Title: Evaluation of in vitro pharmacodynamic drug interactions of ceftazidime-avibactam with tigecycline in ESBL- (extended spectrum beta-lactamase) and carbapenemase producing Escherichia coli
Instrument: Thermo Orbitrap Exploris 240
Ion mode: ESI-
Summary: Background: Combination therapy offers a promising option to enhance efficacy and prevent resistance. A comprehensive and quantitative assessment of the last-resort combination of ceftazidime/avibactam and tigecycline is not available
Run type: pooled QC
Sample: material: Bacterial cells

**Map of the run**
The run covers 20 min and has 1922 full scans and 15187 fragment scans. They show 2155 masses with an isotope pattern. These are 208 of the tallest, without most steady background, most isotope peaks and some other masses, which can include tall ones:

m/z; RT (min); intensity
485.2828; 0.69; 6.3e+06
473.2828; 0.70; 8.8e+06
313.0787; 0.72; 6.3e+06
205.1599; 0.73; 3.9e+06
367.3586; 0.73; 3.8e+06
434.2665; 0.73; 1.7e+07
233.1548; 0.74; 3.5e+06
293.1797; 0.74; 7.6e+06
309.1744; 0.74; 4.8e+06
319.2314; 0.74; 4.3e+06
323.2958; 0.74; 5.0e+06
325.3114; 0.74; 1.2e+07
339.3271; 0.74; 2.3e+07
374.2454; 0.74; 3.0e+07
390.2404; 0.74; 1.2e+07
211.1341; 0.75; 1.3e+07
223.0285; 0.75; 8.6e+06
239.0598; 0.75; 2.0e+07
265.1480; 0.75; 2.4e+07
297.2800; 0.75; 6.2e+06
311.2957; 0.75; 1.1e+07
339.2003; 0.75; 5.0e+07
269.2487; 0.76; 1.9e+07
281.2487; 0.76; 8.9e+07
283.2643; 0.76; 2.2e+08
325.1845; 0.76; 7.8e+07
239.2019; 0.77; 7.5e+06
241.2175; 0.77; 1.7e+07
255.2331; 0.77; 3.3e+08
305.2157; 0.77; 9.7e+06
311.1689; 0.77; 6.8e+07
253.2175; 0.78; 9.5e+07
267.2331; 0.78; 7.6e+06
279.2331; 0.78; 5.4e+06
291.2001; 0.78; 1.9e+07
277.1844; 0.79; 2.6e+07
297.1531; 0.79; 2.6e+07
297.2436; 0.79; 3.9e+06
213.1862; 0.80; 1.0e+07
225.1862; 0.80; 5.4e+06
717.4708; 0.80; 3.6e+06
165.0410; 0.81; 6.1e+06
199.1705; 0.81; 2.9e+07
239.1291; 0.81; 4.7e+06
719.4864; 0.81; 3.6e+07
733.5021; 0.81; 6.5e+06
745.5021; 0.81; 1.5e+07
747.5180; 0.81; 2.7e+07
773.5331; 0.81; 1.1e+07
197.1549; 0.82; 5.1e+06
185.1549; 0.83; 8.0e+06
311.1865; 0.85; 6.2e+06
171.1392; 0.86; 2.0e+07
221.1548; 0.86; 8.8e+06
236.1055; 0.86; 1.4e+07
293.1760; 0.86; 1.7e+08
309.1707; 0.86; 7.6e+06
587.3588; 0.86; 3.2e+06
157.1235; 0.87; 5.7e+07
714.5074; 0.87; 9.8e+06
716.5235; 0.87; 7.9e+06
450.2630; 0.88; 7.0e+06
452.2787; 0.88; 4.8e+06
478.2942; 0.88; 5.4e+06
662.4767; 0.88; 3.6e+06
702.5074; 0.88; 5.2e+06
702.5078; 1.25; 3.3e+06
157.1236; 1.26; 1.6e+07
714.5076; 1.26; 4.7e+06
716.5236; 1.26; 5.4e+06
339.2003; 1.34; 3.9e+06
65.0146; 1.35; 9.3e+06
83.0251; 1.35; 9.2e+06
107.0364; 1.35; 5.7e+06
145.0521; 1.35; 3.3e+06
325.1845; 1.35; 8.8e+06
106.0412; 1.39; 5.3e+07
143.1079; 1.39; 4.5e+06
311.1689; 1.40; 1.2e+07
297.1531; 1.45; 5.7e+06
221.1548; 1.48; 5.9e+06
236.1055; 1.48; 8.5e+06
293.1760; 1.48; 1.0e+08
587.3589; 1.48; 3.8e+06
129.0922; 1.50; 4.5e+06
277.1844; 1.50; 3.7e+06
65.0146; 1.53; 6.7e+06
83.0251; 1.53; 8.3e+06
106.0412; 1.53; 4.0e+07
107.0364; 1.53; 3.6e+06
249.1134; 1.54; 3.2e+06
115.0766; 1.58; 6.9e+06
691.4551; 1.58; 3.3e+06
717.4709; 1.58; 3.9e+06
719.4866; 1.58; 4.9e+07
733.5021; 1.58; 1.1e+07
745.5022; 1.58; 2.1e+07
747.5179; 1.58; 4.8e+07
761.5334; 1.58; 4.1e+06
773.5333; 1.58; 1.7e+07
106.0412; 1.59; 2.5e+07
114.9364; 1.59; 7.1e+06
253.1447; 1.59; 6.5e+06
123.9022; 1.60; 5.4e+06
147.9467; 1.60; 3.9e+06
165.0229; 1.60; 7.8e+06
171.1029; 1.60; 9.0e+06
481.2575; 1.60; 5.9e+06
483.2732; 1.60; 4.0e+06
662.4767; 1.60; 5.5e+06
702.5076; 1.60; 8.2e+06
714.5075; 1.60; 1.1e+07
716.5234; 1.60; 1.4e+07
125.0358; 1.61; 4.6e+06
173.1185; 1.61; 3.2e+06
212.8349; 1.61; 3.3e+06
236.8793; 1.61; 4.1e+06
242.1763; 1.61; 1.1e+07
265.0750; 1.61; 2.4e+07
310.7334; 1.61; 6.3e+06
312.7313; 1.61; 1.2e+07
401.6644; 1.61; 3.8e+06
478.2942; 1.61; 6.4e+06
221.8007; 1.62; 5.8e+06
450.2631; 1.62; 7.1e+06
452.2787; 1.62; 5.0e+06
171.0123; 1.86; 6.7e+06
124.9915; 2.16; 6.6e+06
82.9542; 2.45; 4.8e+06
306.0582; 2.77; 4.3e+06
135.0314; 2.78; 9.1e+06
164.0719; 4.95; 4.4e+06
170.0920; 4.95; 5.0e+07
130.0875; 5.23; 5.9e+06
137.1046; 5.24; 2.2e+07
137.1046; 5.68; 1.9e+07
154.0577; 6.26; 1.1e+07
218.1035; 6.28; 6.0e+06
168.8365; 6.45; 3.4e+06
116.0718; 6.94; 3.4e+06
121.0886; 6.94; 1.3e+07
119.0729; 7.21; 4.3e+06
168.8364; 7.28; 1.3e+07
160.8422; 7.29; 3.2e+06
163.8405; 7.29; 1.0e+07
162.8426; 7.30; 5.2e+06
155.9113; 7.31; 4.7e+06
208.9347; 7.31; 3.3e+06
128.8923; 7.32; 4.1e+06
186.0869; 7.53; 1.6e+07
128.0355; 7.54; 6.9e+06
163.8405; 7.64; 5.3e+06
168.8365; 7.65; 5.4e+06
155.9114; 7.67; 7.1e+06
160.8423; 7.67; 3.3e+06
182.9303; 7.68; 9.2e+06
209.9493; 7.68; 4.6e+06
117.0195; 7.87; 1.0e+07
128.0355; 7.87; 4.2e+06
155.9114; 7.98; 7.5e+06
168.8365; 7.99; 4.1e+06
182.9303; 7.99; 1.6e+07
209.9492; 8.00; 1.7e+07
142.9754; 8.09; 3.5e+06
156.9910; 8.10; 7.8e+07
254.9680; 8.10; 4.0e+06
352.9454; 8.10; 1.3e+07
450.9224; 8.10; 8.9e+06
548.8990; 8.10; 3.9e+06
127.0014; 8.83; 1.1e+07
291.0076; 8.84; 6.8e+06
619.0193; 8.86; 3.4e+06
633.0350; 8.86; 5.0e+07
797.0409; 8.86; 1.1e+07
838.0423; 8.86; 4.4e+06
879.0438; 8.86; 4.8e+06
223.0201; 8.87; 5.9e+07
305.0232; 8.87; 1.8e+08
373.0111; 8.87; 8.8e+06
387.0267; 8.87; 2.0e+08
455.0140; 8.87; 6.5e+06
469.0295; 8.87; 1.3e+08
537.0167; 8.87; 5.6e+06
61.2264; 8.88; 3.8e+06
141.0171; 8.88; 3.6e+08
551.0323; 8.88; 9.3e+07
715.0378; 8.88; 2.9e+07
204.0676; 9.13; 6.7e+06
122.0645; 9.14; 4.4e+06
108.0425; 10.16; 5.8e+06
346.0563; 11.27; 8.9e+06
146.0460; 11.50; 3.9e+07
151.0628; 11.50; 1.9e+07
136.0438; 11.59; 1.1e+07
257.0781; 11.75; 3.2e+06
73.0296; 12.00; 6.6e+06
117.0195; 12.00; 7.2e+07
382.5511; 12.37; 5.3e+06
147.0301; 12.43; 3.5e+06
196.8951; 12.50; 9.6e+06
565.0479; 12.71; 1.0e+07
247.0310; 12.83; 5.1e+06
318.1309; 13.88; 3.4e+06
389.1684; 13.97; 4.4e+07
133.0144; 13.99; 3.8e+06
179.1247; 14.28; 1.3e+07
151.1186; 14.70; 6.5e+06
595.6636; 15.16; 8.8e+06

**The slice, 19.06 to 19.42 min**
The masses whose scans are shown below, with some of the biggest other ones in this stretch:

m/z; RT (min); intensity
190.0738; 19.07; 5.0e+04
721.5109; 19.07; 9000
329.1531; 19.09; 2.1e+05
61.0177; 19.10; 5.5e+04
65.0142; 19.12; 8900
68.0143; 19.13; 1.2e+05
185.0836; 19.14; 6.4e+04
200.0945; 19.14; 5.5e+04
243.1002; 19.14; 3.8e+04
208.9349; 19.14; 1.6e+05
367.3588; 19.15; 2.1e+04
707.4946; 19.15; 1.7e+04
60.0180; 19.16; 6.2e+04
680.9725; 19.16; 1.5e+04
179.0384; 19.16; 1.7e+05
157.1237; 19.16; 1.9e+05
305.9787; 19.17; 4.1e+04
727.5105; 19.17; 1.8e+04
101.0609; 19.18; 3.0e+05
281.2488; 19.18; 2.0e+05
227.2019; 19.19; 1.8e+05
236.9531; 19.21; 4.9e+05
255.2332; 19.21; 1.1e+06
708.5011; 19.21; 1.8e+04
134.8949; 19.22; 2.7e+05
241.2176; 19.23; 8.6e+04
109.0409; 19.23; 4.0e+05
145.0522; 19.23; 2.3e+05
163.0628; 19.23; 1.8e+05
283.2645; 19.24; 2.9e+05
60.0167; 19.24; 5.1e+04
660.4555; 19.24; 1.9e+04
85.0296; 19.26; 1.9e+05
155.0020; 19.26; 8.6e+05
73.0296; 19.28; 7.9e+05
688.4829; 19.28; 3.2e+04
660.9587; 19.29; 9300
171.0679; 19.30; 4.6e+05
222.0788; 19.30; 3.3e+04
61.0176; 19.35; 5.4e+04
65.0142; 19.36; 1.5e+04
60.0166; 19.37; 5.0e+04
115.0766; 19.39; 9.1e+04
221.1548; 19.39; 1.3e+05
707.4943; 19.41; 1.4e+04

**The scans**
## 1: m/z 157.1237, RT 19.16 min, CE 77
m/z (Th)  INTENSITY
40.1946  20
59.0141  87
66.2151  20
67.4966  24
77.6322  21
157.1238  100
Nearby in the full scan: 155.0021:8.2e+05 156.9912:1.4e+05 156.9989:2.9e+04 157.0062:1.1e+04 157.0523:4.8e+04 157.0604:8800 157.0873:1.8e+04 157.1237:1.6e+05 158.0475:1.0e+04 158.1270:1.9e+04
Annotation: Likely formula C9H18O2 ([M-H]-, ion C9H17O2-). A better scan would help confirm this. The spectrum may be mixed.
Ranked candidates for C9H18O2 [M-H]-: 3,5,5-trimethyl-hexanoic acid, CC(CC(=O)O)CC(C)(C)C 0.16 | not listed 0.84
Peaks: 157.1238 C9H17O2- (precursor) | 59.0141 C2H3O2- (loss of C7H14)

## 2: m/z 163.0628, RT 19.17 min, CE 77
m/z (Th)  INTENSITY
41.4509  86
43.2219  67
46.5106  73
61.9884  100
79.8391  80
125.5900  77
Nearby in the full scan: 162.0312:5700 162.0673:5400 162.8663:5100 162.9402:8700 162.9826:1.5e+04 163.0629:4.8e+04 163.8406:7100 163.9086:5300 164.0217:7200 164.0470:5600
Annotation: Tentative composition C7H7N4O-. A better scan would help confirm this. Some main peaks are unassigned, so the spectrum may be mixed.

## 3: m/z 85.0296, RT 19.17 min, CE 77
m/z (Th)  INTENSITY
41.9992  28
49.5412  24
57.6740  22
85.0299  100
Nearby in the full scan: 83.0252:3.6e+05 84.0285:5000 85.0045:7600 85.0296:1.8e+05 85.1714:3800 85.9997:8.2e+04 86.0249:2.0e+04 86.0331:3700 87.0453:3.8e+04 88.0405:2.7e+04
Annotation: Tentative composition C4H5O2-. A better scan would help confirm this.

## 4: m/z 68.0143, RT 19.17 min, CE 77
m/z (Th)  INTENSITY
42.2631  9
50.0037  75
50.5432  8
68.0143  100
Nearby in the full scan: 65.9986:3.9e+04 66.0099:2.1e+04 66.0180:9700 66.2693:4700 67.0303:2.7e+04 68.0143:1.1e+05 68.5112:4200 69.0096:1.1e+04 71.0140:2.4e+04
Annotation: Likely formula C3H3NO ([M-H]-, ion C3H2NO-). A better scan would help confirm this.
Peaks: 68.0143 C3H2NO- (precursor) | 50.0037 C3N- (loss of H2O)

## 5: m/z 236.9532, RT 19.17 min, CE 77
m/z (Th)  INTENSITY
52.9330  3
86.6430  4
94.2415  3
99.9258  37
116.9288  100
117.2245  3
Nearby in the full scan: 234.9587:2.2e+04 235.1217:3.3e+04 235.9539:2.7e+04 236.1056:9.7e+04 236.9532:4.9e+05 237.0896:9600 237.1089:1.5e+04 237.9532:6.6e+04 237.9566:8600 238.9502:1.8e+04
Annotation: Likely inorganic or metal-containing ion. A better scan would help confirm this.

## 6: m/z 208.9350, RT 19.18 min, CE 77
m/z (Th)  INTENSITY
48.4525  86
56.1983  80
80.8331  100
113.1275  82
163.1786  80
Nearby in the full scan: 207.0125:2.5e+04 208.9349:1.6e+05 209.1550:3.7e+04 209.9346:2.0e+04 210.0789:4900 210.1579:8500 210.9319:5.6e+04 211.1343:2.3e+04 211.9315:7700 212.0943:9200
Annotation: Tentative composition C2H6ClO5S2-. This ion alone may not settle the call. Some main peaks are unassigned, so the spectrum may be mixed.

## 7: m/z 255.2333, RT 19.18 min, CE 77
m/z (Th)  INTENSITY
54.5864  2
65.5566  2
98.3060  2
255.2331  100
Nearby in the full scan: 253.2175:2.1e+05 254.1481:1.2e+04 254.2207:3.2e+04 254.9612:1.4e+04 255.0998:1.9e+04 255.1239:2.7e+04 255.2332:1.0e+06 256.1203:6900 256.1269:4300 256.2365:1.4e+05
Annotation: Composition C16H31O2-; not identified further. A better scan would help confirm this.

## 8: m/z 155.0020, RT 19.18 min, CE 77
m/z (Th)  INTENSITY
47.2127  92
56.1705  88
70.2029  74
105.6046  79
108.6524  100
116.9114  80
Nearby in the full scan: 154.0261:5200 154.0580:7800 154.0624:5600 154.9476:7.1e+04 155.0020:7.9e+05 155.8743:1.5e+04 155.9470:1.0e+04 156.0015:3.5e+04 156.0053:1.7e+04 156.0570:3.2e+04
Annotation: Tentative composition C3H7O5S-. A better scan would help confirm this. Some main peaks are unassigned, so the spectrum may be mixed.

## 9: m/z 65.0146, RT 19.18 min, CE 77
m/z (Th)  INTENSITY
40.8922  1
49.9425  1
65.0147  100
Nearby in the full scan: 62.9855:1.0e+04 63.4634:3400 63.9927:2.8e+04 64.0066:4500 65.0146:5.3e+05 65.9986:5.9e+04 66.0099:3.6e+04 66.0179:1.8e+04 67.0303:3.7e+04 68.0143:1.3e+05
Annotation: Composition C3HN2-; not identified further. This ion alone may not settle the call.

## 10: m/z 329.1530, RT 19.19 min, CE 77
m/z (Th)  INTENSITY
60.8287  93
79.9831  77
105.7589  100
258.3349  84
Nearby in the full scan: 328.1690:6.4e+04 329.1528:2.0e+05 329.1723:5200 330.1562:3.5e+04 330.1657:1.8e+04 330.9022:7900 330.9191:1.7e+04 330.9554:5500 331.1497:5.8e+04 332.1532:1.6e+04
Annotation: Tentative composition C17H26ClO4-. A better scan would help confirm this. Some main peaks are unassigned, so the spectrum may be mixed.

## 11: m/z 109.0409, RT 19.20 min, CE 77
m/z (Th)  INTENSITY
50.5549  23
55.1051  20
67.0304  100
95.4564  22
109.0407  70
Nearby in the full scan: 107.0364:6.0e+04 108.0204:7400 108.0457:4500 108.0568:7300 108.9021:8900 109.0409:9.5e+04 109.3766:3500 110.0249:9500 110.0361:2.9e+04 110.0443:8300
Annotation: Likely formula C5H6N2O ([M-H]-, ion C5H5N2O-). A better scan would help confirm this.
Ranked candidates for C5H6N2O [M-H]-: 1-Acetylimidazole, CC(=O)n1ccnc1 0.27 | not listed 0.73
Peaks: 109.0407 C5H5N2O- (precursor) | 67.0304 C3H3N2- (loss of C2H2O)

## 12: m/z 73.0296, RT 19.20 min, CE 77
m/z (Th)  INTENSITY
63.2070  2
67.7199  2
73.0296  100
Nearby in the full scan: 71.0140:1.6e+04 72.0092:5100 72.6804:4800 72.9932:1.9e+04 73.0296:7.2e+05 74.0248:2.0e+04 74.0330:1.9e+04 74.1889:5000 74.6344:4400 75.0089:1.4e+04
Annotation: Composition C3H5O2-; not identified further. A better scan would help confirm this.

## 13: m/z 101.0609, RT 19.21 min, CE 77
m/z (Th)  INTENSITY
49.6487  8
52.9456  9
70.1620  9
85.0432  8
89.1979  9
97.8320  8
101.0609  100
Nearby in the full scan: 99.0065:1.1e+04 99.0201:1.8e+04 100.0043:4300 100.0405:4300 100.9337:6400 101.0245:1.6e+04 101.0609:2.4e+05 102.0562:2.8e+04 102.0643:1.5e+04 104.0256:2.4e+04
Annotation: Composition C5H9O2-; not identified further. A better scan would help confirm this.

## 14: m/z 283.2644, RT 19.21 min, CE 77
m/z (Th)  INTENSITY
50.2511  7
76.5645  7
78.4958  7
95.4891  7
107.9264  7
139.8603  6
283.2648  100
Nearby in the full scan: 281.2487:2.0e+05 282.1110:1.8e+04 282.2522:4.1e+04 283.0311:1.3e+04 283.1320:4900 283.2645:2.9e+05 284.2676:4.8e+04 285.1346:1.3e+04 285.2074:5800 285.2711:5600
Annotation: Composition C18H35O2-; not identified further. A better scan would help confirm this.

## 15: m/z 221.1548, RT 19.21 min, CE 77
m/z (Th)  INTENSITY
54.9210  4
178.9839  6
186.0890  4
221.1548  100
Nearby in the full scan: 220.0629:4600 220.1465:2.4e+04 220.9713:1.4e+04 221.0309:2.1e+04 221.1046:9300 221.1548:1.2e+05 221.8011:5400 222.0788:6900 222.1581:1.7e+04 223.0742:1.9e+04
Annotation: Tentative composition C14H21O2-. May be an in-source fragment.

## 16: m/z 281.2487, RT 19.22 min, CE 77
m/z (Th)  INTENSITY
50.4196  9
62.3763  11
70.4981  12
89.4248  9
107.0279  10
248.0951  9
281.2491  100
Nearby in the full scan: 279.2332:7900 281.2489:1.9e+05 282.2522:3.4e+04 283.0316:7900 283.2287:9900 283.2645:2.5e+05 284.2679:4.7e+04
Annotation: Composition C18H33O2-; not identified further. A better scan would help confirm this.

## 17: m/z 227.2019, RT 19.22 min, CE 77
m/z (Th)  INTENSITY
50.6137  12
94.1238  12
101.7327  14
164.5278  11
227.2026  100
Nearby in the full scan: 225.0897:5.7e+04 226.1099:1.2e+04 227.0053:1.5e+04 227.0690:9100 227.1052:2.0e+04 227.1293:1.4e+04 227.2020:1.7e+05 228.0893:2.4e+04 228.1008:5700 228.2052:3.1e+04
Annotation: Tentative composition C14H27O2-. A better scan would help confirm this.

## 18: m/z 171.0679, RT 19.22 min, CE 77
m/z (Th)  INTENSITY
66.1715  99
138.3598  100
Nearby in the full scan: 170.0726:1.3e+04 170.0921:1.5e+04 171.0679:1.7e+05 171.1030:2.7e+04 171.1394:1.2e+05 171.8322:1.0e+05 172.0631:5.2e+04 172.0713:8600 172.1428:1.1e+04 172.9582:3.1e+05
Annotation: Composition C9H7N4-; not identified further. A better scan would help confirm this.

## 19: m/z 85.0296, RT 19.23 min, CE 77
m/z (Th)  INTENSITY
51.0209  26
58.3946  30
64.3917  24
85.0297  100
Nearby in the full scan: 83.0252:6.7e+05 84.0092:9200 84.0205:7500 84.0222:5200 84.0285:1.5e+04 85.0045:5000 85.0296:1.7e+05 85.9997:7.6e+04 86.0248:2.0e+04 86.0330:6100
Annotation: Tentative composition C4H5O2-. A better scan would help confirm this.

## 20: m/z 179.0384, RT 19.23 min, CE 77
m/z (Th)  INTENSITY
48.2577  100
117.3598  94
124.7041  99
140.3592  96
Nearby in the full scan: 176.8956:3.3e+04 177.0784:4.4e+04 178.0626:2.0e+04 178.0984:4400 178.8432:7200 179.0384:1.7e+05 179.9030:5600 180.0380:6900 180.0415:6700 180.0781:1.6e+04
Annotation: Tentative composition C6H11O4S-. A better scan would help confirm this. Some main peaks are unassigned, so the spectrum may be mixed.

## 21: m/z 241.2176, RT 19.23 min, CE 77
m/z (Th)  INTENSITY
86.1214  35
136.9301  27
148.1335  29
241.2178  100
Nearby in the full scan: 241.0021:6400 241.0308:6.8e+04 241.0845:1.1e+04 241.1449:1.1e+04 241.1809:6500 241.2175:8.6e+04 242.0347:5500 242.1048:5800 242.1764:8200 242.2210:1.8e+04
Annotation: Composition C15H29O2-; not identified further. The spectrum may be mixed.

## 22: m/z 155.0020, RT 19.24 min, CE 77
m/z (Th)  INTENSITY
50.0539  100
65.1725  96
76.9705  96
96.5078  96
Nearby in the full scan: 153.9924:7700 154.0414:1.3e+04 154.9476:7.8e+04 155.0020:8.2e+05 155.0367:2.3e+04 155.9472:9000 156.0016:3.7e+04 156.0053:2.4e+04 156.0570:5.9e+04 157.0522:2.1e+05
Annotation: Composition C3H7O5S-; not identified further. A better scan would help confirm this.

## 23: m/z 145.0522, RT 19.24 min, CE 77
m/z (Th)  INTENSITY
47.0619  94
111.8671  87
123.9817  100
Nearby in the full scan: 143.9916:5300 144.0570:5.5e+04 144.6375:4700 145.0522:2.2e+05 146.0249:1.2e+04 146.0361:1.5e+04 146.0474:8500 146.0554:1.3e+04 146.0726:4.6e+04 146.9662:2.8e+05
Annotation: Composition C7H5N4-; not identified further. A better scan would help confirm this. Some main peaks are unassigned, so the spectrum may be mixed.

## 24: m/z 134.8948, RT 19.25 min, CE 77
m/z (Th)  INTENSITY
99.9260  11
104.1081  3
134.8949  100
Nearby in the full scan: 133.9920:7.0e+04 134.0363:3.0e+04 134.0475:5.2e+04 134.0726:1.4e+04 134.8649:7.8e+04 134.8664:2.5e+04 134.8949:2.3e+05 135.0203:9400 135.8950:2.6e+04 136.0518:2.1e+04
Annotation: Likely inorganic or metal-containing ion. A better scan would help confirm this.

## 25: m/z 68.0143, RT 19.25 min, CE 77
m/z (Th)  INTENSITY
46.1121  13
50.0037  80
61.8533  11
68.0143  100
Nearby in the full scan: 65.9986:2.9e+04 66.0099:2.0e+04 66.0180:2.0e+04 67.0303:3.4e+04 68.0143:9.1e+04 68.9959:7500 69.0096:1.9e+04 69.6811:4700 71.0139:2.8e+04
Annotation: Likely formula C3H3NO ([M-H]-, ion C3H2NO-). A better scan would help confirm this.
Ranked candidates for C3H3NO [M-H]-: 2-aminocycloprop-2-en-1-one, Nc1cc1=O 0.18 | Propiolamide, C#CC(N)=O 0.06 | 2-hydroxyprop-2-enenitrile, C=C(O)C#N 0.03 | not listed 0.73
Peaks: 68.0143 C3H2NO- (precursor) | 50.0037 C3N- (loss of H2O)

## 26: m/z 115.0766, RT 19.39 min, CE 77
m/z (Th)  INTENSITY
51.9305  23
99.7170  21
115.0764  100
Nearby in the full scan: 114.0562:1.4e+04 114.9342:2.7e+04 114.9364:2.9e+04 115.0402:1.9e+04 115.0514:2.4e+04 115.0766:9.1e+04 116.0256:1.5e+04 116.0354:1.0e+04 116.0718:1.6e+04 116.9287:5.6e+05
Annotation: Composition C6H11O2-; not identified further. A better scan would help confirm this. The spectrum may be mixed.

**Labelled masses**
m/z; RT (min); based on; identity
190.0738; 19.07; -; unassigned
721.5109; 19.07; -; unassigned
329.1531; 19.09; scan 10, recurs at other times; tentatively C17H26ClO4- (the spectrum may be mixed) (perhaps background, or a peak's tail)
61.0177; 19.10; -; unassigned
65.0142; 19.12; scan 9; probably C3HN2-
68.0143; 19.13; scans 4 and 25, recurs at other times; probably C3H3NO [M-H]- (perhaps background, or a peak's tail)
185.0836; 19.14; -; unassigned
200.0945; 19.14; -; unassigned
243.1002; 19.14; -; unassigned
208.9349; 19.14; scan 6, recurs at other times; tentatively C2H6ClO5S2- (the spectrum may be mixed) (perhaps background, or a peak's tail)
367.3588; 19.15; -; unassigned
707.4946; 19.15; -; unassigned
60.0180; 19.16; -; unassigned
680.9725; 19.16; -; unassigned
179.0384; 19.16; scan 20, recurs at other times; tentatively C6H11O4S- (the spectrum may be mixed) (perhaps background, or a peak's tail)
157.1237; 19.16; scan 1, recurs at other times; probably C9H18O2 [M-H]- (the spectrum may be mixed) (perhaps background, or a peak's tail)
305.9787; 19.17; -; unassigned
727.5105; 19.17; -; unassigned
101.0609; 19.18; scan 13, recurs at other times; probably C5H9O2- (perhaps background, or a peak's tail)
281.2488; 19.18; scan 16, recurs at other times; probably C18H33O2- (perhaps background, or a peak's tail)
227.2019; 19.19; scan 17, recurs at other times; tentatively C14H27O2- (perhaps background, or a peak's tail)
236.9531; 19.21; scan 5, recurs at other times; probably an inorganic or metal-containing ion (perhaps background, or a peak's tail)
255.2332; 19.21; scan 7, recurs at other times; probably C16H31O2- (perhaps background, or a peak's tail)
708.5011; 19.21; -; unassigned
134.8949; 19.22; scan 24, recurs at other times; probably an inorganic or metal-containing ion (perhaps background, or a peak's tail)
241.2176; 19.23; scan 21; probably C15H29O2- (the spectrum may be mixed)
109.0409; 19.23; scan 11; probably C5H6N2O [M-H]-
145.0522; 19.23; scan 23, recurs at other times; probably C7H5N4- (the spectrum may be mixed) (perhaps background, or a peak's tail)
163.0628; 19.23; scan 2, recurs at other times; tentatively C7H7N4O- (the spectrum may be mixed) (perhaps background, or a peak's tail)
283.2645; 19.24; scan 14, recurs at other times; probably C18H35O2- (perhaps background, or a peak's tail)
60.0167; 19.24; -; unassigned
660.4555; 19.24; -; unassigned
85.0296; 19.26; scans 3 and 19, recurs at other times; tentatively C4H5O2- (perhaps background, or a peak's tail)
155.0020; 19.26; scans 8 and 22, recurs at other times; tentatively C3H7O5S- (the spectrum may be mixed) (perhaps background, or a peak's tail)
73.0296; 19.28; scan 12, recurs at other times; probably C3H5O2- (perhaps background, or a peak's tail)
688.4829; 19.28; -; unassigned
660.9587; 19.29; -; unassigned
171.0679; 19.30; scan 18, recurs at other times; probably C9H7N4- (perhaps background, or a peak's tail)
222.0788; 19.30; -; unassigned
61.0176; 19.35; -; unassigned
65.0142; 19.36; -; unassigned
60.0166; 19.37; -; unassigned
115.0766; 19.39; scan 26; probably C6H11O2- (the spectrum may be mixed)
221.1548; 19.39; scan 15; tentatively C14H21O2-
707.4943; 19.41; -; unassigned